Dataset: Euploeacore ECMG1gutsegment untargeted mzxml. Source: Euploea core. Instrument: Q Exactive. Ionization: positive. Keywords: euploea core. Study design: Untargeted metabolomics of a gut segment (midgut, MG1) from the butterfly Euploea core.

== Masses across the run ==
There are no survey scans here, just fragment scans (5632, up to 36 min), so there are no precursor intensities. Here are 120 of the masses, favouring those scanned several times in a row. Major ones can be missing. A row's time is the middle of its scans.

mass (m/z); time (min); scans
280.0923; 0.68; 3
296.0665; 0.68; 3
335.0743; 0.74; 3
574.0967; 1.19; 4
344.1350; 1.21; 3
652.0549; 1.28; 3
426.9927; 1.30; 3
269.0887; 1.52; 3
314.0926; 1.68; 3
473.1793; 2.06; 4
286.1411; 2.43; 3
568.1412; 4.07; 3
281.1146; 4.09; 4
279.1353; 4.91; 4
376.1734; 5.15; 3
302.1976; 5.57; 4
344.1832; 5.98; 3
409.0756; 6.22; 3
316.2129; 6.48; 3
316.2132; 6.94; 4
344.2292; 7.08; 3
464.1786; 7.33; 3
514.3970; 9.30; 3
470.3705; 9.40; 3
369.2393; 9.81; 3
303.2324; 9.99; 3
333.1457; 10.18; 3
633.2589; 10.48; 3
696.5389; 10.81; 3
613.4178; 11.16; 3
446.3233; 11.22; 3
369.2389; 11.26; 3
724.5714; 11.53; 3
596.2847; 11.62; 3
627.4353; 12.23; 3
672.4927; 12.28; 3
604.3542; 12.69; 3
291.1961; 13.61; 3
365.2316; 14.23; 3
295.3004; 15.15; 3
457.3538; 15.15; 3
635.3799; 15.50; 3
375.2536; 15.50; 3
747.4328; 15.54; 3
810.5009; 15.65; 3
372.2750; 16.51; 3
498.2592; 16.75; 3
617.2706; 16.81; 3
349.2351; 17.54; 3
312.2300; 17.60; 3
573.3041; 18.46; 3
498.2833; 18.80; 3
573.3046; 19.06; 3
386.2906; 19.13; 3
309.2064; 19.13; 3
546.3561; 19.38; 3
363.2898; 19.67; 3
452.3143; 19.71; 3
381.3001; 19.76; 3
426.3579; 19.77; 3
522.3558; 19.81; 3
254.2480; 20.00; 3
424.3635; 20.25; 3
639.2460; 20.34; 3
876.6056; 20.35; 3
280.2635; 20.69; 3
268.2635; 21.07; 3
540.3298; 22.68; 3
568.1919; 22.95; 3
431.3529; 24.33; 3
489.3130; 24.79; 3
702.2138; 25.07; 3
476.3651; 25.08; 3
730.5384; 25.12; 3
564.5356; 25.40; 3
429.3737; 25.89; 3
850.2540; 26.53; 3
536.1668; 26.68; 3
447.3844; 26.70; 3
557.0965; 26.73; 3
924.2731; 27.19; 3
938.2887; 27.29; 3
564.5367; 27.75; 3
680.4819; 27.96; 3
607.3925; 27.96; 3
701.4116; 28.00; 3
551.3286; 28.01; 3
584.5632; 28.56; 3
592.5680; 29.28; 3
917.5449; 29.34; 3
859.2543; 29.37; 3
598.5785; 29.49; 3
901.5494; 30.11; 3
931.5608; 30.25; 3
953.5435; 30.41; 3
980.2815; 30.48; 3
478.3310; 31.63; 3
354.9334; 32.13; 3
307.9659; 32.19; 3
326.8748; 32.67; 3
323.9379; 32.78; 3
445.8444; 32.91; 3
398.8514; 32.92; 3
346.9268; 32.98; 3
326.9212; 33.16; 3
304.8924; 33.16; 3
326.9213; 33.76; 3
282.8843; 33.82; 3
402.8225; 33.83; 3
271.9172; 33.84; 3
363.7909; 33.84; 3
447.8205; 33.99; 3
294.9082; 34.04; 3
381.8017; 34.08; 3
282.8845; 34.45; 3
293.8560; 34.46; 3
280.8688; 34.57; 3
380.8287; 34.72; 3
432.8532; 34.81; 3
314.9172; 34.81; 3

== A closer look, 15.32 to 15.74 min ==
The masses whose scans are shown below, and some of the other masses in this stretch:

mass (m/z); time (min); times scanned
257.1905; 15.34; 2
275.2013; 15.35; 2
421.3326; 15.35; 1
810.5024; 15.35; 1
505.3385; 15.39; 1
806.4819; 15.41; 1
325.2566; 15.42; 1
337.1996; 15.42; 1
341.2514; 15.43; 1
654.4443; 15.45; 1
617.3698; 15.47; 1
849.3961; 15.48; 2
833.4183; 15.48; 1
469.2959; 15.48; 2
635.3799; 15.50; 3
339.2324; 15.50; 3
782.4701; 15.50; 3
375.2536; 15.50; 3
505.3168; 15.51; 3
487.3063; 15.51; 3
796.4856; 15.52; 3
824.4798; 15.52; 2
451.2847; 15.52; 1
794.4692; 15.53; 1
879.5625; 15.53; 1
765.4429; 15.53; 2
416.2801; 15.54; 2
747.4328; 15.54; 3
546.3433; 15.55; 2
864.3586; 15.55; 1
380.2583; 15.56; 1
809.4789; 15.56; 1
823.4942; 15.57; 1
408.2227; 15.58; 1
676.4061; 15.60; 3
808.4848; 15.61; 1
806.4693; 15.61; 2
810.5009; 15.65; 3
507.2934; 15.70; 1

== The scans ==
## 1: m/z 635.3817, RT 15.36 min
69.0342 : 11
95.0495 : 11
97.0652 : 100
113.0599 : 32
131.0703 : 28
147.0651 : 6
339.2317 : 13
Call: Fragments: 131.0703 C6H11O3+, 113.0599 C6H9O2+, 97.0652 C6H9O+. C35H55O10+; most likely C35H54O10 as [M+H]+. No structure assigned. Class: Steroids and steroid derivatives.
Possible structures for C35H54O10 [M+H]+ (probability):
  CC1OC(OC2C(O)CC(OC3CCC4(C)C(CCC5C4CCC4(C)C(C6=CC(=O)OC6)CCC54O)C3)OC2C)CC(O)C1O, p=0.44
  other, p=0.56

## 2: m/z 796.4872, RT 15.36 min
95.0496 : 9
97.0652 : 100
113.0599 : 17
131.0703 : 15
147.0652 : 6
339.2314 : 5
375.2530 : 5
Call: Assigned product ions: 113.0599 C6H9O2+, 97.0652 C6H9O+. C42H70NO13+; most likely C42H66O13 as [M+NH4]+. No structure assigned. Class: Steroids and steroid derivatives.

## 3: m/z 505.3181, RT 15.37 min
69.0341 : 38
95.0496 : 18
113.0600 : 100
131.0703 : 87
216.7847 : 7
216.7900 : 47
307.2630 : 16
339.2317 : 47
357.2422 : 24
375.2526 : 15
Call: Assigned product ions: 339.2317 C23H31O2+, 131.0703 C6H11O3+, 113.0600 C6H9O2+. [M+H]+ of C29H44O7; best candidate, uncertain: Desglucocoroloside, CC1OC(OC2CCC3(C)C(CCC4C3CCC3(C)C(C5=CC(=O)OC5)CCC43O)C2)CC(O)C1O. Class: Steroids and steroid derivatives.
Possible structures for C29H44O7 [M+H]+ (probability):
  Desglucocoroloside, CC1OC(OC2CCC3(C)C(CCC4C3CCC3(C)C(C5=CC(=O)OC5)CCC43O)C2)CC(O)C1O, p=0.54
  other, p=0.46

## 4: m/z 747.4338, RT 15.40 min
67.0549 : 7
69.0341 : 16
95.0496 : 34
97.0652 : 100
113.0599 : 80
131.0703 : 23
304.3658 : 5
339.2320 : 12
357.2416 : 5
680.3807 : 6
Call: Assigned product ions: 131.0703 C6H11O3+, 113.0599 C6H9O2+, 97.0652 C6H9O+, 95.0496 C6H7O+. Composition C41H63O12+; not identified further. Class: Steroids and steroid derivatives.

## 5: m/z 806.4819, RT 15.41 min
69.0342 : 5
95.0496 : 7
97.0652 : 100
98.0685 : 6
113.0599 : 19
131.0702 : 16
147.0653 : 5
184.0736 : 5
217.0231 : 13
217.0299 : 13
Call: Low-mass fragments fit 113.0599 C6H9O2+, 97.0652 C6H9O+, 95.0496 C6H7O+, 69.0342 C4H5O+.

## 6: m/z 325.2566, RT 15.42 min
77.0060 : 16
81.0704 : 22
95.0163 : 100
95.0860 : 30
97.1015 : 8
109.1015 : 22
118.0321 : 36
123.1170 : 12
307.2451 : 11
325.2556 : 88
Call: Neutral losses: H2O to 307.2451. Best ion formula, uncertain: C20H37OS+. Another ion of the same compound would help confirm this.

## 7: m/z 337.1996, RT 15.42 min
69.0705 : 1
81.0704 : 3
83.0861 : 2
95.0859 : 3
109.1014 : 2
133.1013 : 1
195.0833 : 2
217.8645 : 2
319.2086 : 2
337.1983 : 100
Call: Low-mass fragments fit 109.1014 C8H13+, 95.0859 C7H11+, 83.0861 C6H11+, 81.0704 C6H9+, 69.0705 C5H9+.

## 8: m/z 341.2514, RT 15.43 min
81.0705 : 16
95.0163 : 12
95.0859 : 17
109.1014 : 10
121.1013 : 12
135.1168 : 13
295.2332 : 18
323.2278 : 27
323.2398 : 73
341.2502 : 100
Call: Neutral losses: H2O to 323.2398. Low-mass fragments fit 135.1168 C10H15+, 121.1013 C9H13+, 109.1014 C8H13+, 95.0859 C7H11+, 81.0705 C6H9+.

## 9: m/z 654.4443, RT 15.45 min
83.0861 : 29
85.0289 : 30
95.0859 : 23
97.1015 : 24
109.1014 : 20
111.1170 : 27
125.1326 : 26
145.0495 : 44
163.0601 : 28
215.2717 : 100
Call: Fragment formulas: 163.0601 C6H11O5+, 145.0495 C6H9O4+, 85.0289 C4H5O2+, 83.0861 C6H11+. C32H64NO12+; most likely C32H60O12 as [M+NH4]+. No structure assigned.

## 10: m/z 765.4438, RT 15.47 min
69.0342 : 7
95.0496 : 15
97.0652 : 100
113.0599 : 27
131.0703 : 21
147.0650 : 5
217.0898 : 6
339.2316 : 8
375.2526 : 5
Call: Fragments: 113.0599 C6H9O2+, 97.0652 C6H9O+. [M+H]+ of C41H64O13, probably digitoxin, CC1OC(OC2C(O)CC(OC3C(O)CC(OC4CCC5(C)C(CCC6C5CCC5(C)C(C7=CC(=O)OC7)CCC65O)C4)OC3C)OC2C)CC(O)C1O.
Possible structures for C41H64O13 [M+H]+ (probability):
  digitoxin, CC1OC(OC2C(O)CC(OC3C(O)CC(OC4CCC5(C)C(CCC6C5CCC5(C)C(C7=CC(=O)OC7)CCC65O)C4)OC3C)OC2C)CC(O)C1O, p=0.70
  CC1CC(OC2C(O)CC(OC3CCC4(C)C(CCC5C4CCC4(C)C(C6=CC(=O)OC6)CCC54O)C3)OC2C)OC(O)C1OC1CC(O)C(O)C(C)O1, p=0.05
  other, p=0.25

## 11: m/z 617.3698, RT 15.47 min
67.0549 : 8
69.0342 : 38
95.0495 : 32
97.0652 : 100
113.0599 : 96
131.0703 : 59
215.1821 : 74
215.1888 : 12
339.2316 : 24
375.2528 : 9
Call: Comes out with scan 1, and together they fit one molecule, C35H54O10, as [M+H]+ there and [M+H-H2O]+ here. That would make the ion C35H53O9+.
Possible structures for C35H54O10 [M+H-H2O]+ (probability):
  CC1OC(OC2C(O)CC(OC3CCC4(C)C(CCC5C4CCC4(C)C(C6=CC(=O)OC6)CCC54O)C3)OC2C)CC(O)C1O, p=0.20
  other, p=0.80

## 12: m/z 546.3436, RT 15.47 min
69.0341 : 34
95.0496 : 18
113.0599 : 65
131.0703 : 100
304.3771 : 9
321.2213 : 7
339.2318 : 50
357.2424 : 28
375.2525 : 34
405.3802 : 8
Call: Assigned product ions: 375.2525 C23H35O4+, 357.2424 C23H33O3+, 339.2318 C23H31O2+, 131.0703 C6H11O3+, 113.0599 C6H9O2+, 69.0341 C4H5O+. Best ion formula, uncertain: C31H48NO7+.

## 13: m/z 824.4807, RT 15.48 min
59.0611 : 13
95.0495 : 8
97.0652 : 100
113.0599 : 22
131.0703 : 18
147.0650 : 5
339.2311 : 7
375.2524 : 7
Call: Assigned ions: 131.0703 C6H11O3+, 113.0599 C6H9O2+, 97.0652 C6H9O+. Tentatively CC(=O)OC1CC(OC2CCC3(C)C(CCC4C3CCC3(C)C(C5=CC(=O)OC5)CCC43O)C2)OC(C)C1OC1CC(O)C(OC2CC(O)C(O)C(C)O2)C(C)O1 or a related isomer (C43H66O14, [M+NH4]+).
Possible structures for C43H66O14 [M+NH4]+ (probability):
  CC(=O)OC1CC(OC2CCC3(C)C(CCC4C3CCC3(C)C(C5=CC(=O)OC5)CCC43O)C2)OC(C)C1OC1CC(O)C(OC2CC(O)C(O)C(C)O2)C(C)O1, p=0.21
  Acetyldigitoxin, CC(=O)OC1CC(OC2C(O)CC(OC3C(O)CC(OC4CCC5(C)C(CCC6C5CCC5(C)C(C7=CC(=O)OC7)CCC65O)C4)OC3C)OC2C)OC(C)C1O, p=0.14
  other, p=0.65

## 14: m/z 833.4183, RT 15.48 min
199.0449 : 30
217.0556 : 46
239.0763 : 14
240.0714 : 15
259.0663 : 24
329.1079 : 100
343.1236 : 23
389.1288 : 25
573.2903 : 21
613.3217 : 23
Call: Unknown.

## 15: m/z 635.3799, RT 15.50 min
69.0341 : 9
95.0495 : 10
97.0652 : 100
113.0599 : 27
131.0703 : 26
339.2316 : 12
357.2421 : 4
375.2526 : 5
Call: Assigned ions: 339.2316 C23H31O2+, 131.0703 C6H11O3+, 113.0599 C6H9O2+, 97.0652 C6H9O+, 95.0495 C6H7O+, 69.0341 C4H5O+. C35H55O10+; most likely C35H54O10 as [M+H]+. No structure assigned. Class: Steroids and steroid derivatives.
Possible structures for C35H54O10 [M+H]+ (probability):
  CC1OC(OC2C(O)CC(OC3CCC4(C)C(CCC5C4CCC4(C)C(C6=CC(=O)OC6)CCC54O)C3)OC2C)CC(O)C1O, p=0.44
  other, p=0.56

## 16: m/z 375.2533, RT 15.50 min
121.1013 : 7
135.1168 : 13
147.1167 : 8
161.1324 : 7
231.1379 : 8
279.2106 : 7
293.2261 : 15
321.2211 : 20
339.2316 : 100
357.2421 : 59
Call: Assigned ions: 357.2421 C23H33O3+, 339.2316 C23H31O2+. [M+H]+ of C23H34O4. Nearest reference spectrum Digitoxigenin, CC12CCC(O)CC1CCC1C2CCC2(C)C(C3=CC(=O)OC3)CCC12O; the fit is partial, so an isomer is as likely.

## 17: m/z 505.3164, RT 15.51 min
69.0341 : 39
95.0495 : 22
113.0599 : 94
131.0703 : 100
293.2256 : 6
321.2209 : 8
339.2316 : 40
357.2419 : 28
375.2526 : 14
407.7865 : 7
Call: [M+H]+ of C29H44O7; best candidate, uncertain: Desglucocoroloside, CC1OC(OC2CCC3(C)C(CCC4C3CCC3(C)C(C5=CC(=O)OC5)CCC43O)C2)CC(O)C1O.
Possible structures for C29H44O7 [M+H]+ (probability):
  Desglucocoroloside, CC1OC(OC2CCC3(C)C(CCC4C3CCC3(C)C(C5=CC(=O)OC5)CCC43O)C2)CC(O)C1O, p=0.55
  other, p=0.45

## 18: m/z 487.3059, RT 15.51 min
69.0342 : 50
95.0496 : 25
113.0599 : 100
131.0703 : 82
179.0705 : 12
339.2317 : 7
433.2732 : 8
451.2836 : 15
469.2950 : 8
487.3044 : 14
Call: Elutes with scan 3, and the two masses fit one molecule, C29H44O7, as [M+H]+ there and [M+H-H2O]+ here. That would make the ion C29H43O6+.

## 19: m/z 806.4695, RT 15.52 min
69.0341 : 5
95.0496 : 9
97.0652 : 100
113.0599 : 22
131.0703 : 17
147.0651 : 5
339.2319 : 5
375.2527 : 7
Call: Fragment formulas: 375.2527 C23H35O4+, 339.2319 C23H31O2+, 131.0703 C6H11O3+, 113.0599 C6H9O2+, 97.0652 C6H9O+, 95.0496 C6H7O+. Best ion formula, uncertain: C43H68NO13+.

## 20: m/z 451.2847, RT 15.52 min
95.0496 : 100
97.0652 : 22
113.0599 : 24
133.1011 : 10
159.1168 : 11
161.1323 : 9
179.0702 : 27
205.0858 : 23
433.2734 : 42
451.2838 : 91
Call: Fragment formulas: 433.2734 C29H37O3+, 179.0702 C10H11O3+, 113.0599 C6H9O2+, 95.0496 C6H7O+. Composition C29H39O4+; not identified further.

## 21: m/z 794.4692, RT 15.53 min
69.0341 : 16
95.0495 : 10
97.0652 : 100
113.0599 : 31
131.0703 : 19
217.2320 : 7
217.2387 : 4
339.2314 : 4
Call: Assigned ions: 339.2314 C23H31O2+, 131.0703 C6H11O3+, 113.0599 C6H9O2+, 97.0652 C6H9O+, 95.0495 C6H7O+, 69.0341 C4H5O+. C42H68NO13+; most likely C42H64O13 as [M+NH4]+. No structure assigned.
Possible structures (probability):
  C=C1C=C(C2C(O)CC34OC35CCC3CC(OC6CC(O)C(OC7OC(C)C(OC8CC(O)C(O)C(C)O8)C(C)O7)C(C)O6)CCC3(C)C5CCC24C)CO1 as [M+NH4]+, p=0.07
  CON(C1CCC2(C)C(CCC3C2CCC2(C)C(C4=CC(=O)OC4)CCC32O)C1)C1CC(O)C(OC2CC(O)C(OC3CC(O)C(O)C(C)O3)C(C)O2)C(C)O1 as [M+H]+, p=0.05
  other, p=0.88

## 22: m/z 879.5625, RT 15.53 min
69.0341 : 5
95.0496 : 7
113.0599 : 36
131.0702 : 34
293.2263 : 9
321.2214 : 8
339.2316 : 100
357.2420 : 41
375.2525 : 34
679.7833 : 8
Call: Low-mass fragments fit 113.0599 C6H9O2+, 95.0496 C6H7O+.

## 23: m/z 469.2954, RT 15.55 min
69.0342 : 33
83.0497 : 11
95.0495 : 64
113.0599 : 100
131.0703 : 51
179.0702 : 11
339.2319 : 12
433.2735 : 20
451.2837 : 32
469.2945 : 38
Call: Fragments: 131.0703 C6H11O3+, 113.0599 C6H9O2+, 95.0495 C6H7O+, 69.0342 C4H5O+. Composition C29H41O5+; not identified further.

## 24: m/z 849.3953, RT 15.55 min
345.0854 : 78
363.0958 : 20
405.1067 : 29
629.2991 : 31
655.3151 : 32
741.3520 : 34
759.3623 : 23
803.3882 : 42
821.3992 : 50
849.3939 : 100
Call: Neutral losses: CO to 821.3992, CH2O2 to 803.3882.

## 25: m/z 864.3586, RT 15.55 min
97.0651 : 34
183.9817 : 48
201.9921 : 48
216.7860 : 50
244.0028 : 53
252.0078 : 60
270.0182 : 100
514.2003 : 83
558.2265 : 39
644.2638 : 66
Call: Low-mass fragments fit 97.0651 C6H9O+.

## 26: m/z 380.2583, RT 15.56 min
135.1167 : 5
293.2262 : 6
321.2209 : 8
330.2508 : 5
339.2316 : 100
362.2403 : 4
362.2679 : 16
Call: Composition C25H34NO2+; not identified further. Another ion of the same compound would help confirm this.

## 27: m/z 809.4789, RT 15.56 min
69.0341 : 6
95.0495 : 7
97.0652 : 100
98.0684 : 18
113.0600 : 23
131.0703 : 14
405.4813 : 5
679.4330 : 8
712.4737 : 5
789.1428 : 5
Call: Low-mass fragments fit 113.0600 C6H9O2+, 97.0652 C6H9O+, 95.0495 C6H7O+, 69.0341 C4H5O+.

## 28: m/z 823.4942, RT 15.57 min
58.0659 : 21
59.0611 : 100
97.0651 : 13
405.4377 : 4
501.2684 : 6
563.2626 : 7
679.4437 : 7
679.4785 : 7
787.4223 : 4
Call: Composition C43H71N2O13+; not identified further. Another ion of the same compound would help confirm this.

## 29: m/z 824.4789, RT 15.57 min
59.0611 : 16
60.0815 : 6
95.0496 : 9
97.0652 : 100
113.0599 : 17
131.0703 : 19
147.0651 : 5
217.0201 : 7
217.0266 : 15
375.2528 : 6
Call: Fragments: 375.2528 C23H35O4+, 147.0651 C6H11O4+, 131.0703 C6H11O3+, 113.0599 C6H9O2+, 97.0652 C6H9O+, 95.0496 C6H7O+. Tentatively CC(=O)OC1CC(OC2CCC3(C)C(CCC4C3CCC3(C)C(C5=CC(=O)OC5)CCC43O)C2)OC(C)C1OC1CC(O)C(OC2CC(O)C(O)C(C)O2)C(C)O1 or a related isomer (C43H66O14, [M+NH4]+).
Possible structures for C43H66O14 [M+NH4]+ (probability):
  CC(=O)OC1CC(OC2CCC3(C)C(CCC4C3CCC3(C)C(C5=CC(=O)OC5)CCC43O)C2)OC(C)C1OC1CC(O)C(OC2CC(O)C(O)C(C)O2)C(C)O1, p=0.21
  Acetyldigitoxin, CC(=O)OC1CC(OC2C(O)CC(OC3C(O)CC(OC4CCC5(C)C(CCC6C5CCC5(C)C(C7=CC(=O)OC7)CCC65O)C4)OC3C)OC2C)OC(C)C1O, p=0.14
  other, p=0.65

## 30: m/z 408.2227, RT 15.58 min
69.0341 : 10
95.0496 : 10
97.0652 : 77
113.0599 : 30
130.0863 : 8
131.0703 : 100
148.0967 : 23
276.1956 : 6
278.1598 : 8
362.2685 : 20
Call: Ranked ion formulas (unconfirmed): C18H34NO9+, score 0.79. If C18H34NO9+: fragment formulas: 131.0703 C6H11O3+, 113.0599 C6H9O2+, 97.0652 C6H9O+.

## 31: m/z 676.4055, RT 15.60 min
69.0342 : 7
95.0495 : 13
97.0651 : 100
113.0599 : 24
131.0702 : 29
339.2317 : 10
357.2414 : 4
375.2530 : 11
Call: Composition C37H58NO10+; not identified further. Another ion of the same compound would help confirm this.

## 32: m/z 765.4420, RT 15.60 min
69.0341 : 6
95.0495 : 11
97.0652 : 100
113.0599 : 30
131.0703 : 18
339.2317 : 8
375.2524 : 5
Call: Fragments: 131.0703 C6H11O3+, 113.0599 C6H9O2+, 97.0652 C6H9O+. [M+H]+ of C41H64O13; best candidate, uncertain: digitoxin, CC1OC(OC2C(O)CC(OC3C(O)CC(OC4CCC5(C)C(CCC6C5CCC5(C)C(C7=CC(=O)OC7)CCC65O)C4)OC3C)OC2C)CC(O)C1O.
Possible structures for C41H64O13 [M+H]+ (probability):
  digitoxin, CC1OC(OC2C(O)CC(OC3C(O)CC(OC4CCC5(C)C(CCC6C5CCC5(C)C(C7=CC(=O)OC7)CCC65O)C4)OC3C)OC2C)CC(O)C1O, p=0.69
  CC1CC(OC2C(O)CC(OC3CCC4(C)C(CCC5C4CCC4(C)C(C6=CC(=O)OC6)CCC54O)C3)OC2C)OC(O)C1OC1CC(O)C(O)C(C)O1, p=0.05
  other, p=0.26

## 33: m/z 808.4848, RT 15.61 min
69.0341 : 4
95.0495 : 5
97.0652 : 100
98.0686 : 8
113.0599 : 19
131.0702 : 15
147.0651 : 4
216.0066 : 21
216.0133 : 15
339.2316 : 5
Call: Peaks explained: 131.0702 C6H11O3+, 113.0599 C6H9O2+, 97.0652 C6H9O+. C43H70NO13+; most likely C43H66O13 as [M+NH4]+. No structure assigned. Class: Steroids and steroid derivatives.

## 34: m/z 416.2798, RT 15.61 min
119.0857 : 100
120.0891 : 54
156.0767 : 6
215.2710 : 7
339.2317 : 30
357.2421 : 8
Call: Composition C25H38NO4+; not identified further. Class: Steroids and steroid derivatives. This scan alone may not settle the call.

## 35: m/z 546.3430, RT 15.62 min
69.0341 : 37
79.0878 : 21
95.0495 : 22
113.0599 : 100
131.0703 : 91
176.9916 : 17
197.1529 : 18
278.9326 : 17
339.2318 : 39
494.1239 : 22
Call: Assigned ions: 339.2318 C23H31O2+, 197.1529 C12H21O2+, 131.0703 C6H11O3+, 113.0599 C6H9O2+, 95.0495 C6H7O+, 69.0341 C4H5O+. Best ion formula, uncertain: C31H48NO7+.
Possible structures for C31H44O7 [M+NH4]+ (probability):
  COC1=CC2C(=CCC3C2(C)C(=O)CC2(C)C(C(C)(O)C(=O)C=CC(C)(C)O)C(O)CC32C)C(C)(C)C1=O, p=0.11
  other, p=0.89

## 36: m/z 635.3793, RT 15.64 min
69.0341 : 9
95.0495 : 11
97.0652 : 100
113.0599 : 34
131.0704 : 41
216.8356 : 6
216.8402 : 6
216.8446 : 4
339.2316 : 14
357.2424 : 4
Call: C35H55O10+; most likely C35H54O10 as [M+H]+. No structure assigned. Class: Steroids and steroid derivatives.
Possible structures for C35H54O10 [M+H]+ (probability):
  CC1OC(OC2C(O)CC(OC3CCC4(C)C(CCC5C4CCC4(C)C(C6=CC(=O)OC6)CCC54O)C3)OC2C)CC(O)C1O, p=0.44
  other, p=0.56

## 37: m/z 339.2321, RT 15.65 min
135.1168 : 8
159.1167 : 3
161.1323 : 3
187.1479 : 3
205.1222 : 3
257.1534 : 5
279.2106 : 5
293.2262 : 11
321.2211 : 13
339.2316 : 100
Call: Elutes with scan 16, and together they fit one molecule, C23H34O4, as [M+H]+ there and [M+H-2H2O]+ here. The ion is then C23H31O2+.

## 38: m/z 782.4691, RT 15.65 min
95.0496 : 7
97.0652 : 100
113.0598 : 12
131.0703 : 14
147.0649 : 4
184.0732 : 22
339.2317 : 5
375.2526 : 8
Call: Appears at about the same time as scan 10, and the two masses fit one molecule, C41H64O13, as [M+H]+ there and [M+NH4]+ here. digitoxin, CC1OC(OC2C(O)CC(OC3C(O)CC(OC4CCC5(C)C(CCC6C5CCC5(C)C(C7=CC(=O)OC7)CCC65O)C4)OC3C)OC2C)CC(O)C1O or a close isomer (C41H64O13, [M+NH4]+).
Possible structures for C41H64O13 [M+NH4]+ (probability):
  digitoxin, CC1OC(OC2C(O)CC(OC3C(O)CC(OC4CCC5(C)C(CCC6C5CCC5(C)C(C7=CC(=O)OC7)CCC65O)C4)OC3C)OC2C)CC(O)C1O, p=0.29
  CC1CC(OC2C(O)CC(OC3CCC4(C)C(CCC5C4CCC4(C)C(C6=CC(=O)OC6)CCC54O)C3)OC2C)OC(O)C1OC1CC(O)C(O)C(C)O1, p=0.08
  CC1OC(OC2C(O)CC(OC3C(O)CC(OC4CCC5(C)C(CCC6C5CC(O)C5(C)C(C7=CC(=O)OC7)CCC65O)C4)OC3C)OC2C)CCC1O, p=0.04
  other, p=0.59

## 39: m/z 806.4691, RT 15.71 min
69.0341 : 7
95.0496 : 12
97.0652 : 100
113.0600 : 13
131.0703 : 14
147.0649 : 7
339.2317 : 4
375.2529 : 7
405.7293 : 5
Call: Best ion formula, uncertain: C43H68NO13+.

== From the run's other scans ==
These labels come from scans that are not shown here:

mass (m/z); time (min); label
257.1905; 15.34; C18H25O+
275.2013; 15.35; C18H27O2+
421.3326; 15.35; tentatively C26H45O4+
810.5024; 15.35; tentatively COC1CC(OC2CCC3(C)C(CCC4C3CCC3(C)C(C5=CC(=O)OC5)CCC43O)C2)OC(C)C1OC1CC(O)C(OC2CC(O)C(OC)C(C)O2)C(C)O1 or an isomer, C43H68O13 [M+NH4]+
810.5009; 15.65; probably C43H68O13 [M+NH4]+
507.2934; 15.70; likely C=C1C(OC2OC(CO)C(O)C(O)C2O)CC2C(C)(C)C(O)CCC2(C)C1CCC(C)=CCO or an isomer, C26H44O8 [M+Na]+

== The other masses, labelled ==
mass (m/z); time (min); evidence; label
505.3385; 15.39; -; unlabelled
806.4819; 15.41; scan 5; unlabelled
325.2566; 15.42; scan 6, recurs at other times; tentatively C20H37OS+ (perhaps background, or a peak's tail)
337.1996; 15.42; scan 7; unlabelled
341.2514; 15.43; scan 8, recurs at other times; unlabelled (perhaps background, or a peak's tail)
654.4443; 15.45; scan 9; probably C32H60O12 [M+NH4]+
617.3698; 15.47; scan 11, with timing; probably [M+H-H2O]+ of the molecule that gives 635.3799 (C35H54O10)
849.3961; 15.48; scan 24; unlabelled
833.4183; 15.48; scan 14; unlabelled
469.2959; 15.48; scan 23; C29H41O5+
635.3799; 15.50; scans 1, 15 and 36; probably C35H54O10 [M+H]+
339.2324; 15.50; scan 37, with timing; probably [M+H-2H2O]+ of the molecule that gives 375.2536 (tentatively Digitoxigenin or an isomer)
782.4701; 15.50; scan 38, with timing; probably [M+NH4]+ of the molecule that gives 765.4429 (likely digitoxin)
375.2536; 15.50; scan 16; tentatively Digitoxigenin or an isomer, C23H34O4 [M+H]+
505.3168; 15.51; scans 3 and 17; tentatively Desglucocoroloside, C29H44O7 [M+H]+
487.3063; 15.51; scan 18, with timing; probably [M+H-H2O]+ of the molecule that gives 505.3168 (tentatively Desglucocoroloside)
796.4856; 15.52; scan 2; probably C42H66O13 [M+NH4]+
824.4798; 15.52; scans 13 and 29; tentatively CC(=O)OC1CC(OC2CCC3(C)C(CCC4C3CCC3(C)C(C5=CC(=O)OC5)CCC43O)C2)OC(C)C1OC1CC(O)C(OC2CC(O)C(O)C(C)O2)C(C)O1 or an isomer, C43H66O14 [M+NH4]+
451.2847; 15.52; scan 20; C29H39O4+
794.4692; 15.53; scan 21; probably C42H64O13 [M+NH4]+
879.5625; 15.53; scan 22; unlabelled
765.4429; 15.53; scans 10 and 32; likely digitoxin, C41H64O13 [M+H]+
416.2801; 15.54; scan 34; probably C25H38NO4+
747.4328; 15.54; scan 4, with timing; probably [M+H-H2O]+ of the molecule that gives 765.4429 (likely digitoxin)
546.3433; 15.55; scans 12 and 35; tentatively C31H48NO7+
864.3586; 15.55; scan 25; unlabelled
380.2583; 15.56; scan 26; probably C25H34NO2+
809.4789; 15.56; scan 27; unlabelled
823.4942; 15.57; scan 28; probably C43H71N2O13+
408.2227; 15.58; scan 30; unlabelled
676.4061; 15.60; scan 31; probably C37H58NO10+
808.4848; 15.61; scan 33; probably C43H66O13 [M+NH4]+
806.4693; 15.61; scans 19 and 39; tentatively C43H68NO13+

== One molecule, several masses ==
- At 15.50 min, 2 masses probably come from one molecule, C35H54O10: 635.3799 [M+H]+ and 617.3698 [M+H-H2O]+.
- At 15.50 min, 2 masses probably come from one molecule, tentatively Digitoxigenin or an isomer (C23H34O4): 375.2536 [M+H]+ and 339.2324 [M+H-2H2O]+.
- At 15.51 min, 2 masses probably come from one molecule, tentatively Desglucocoroloside (C29H44O7): 505.3168 [M+H]+ and 487.3063 [M+H-H2O]+.
- At 15.53 min, 3 masses probably come from one molecule, likely digitoxin (C41H64O13): 765.4429 [M+H]+, 782.4701 [M+NH4]+ and 747.4328 [M+H-H2O]+.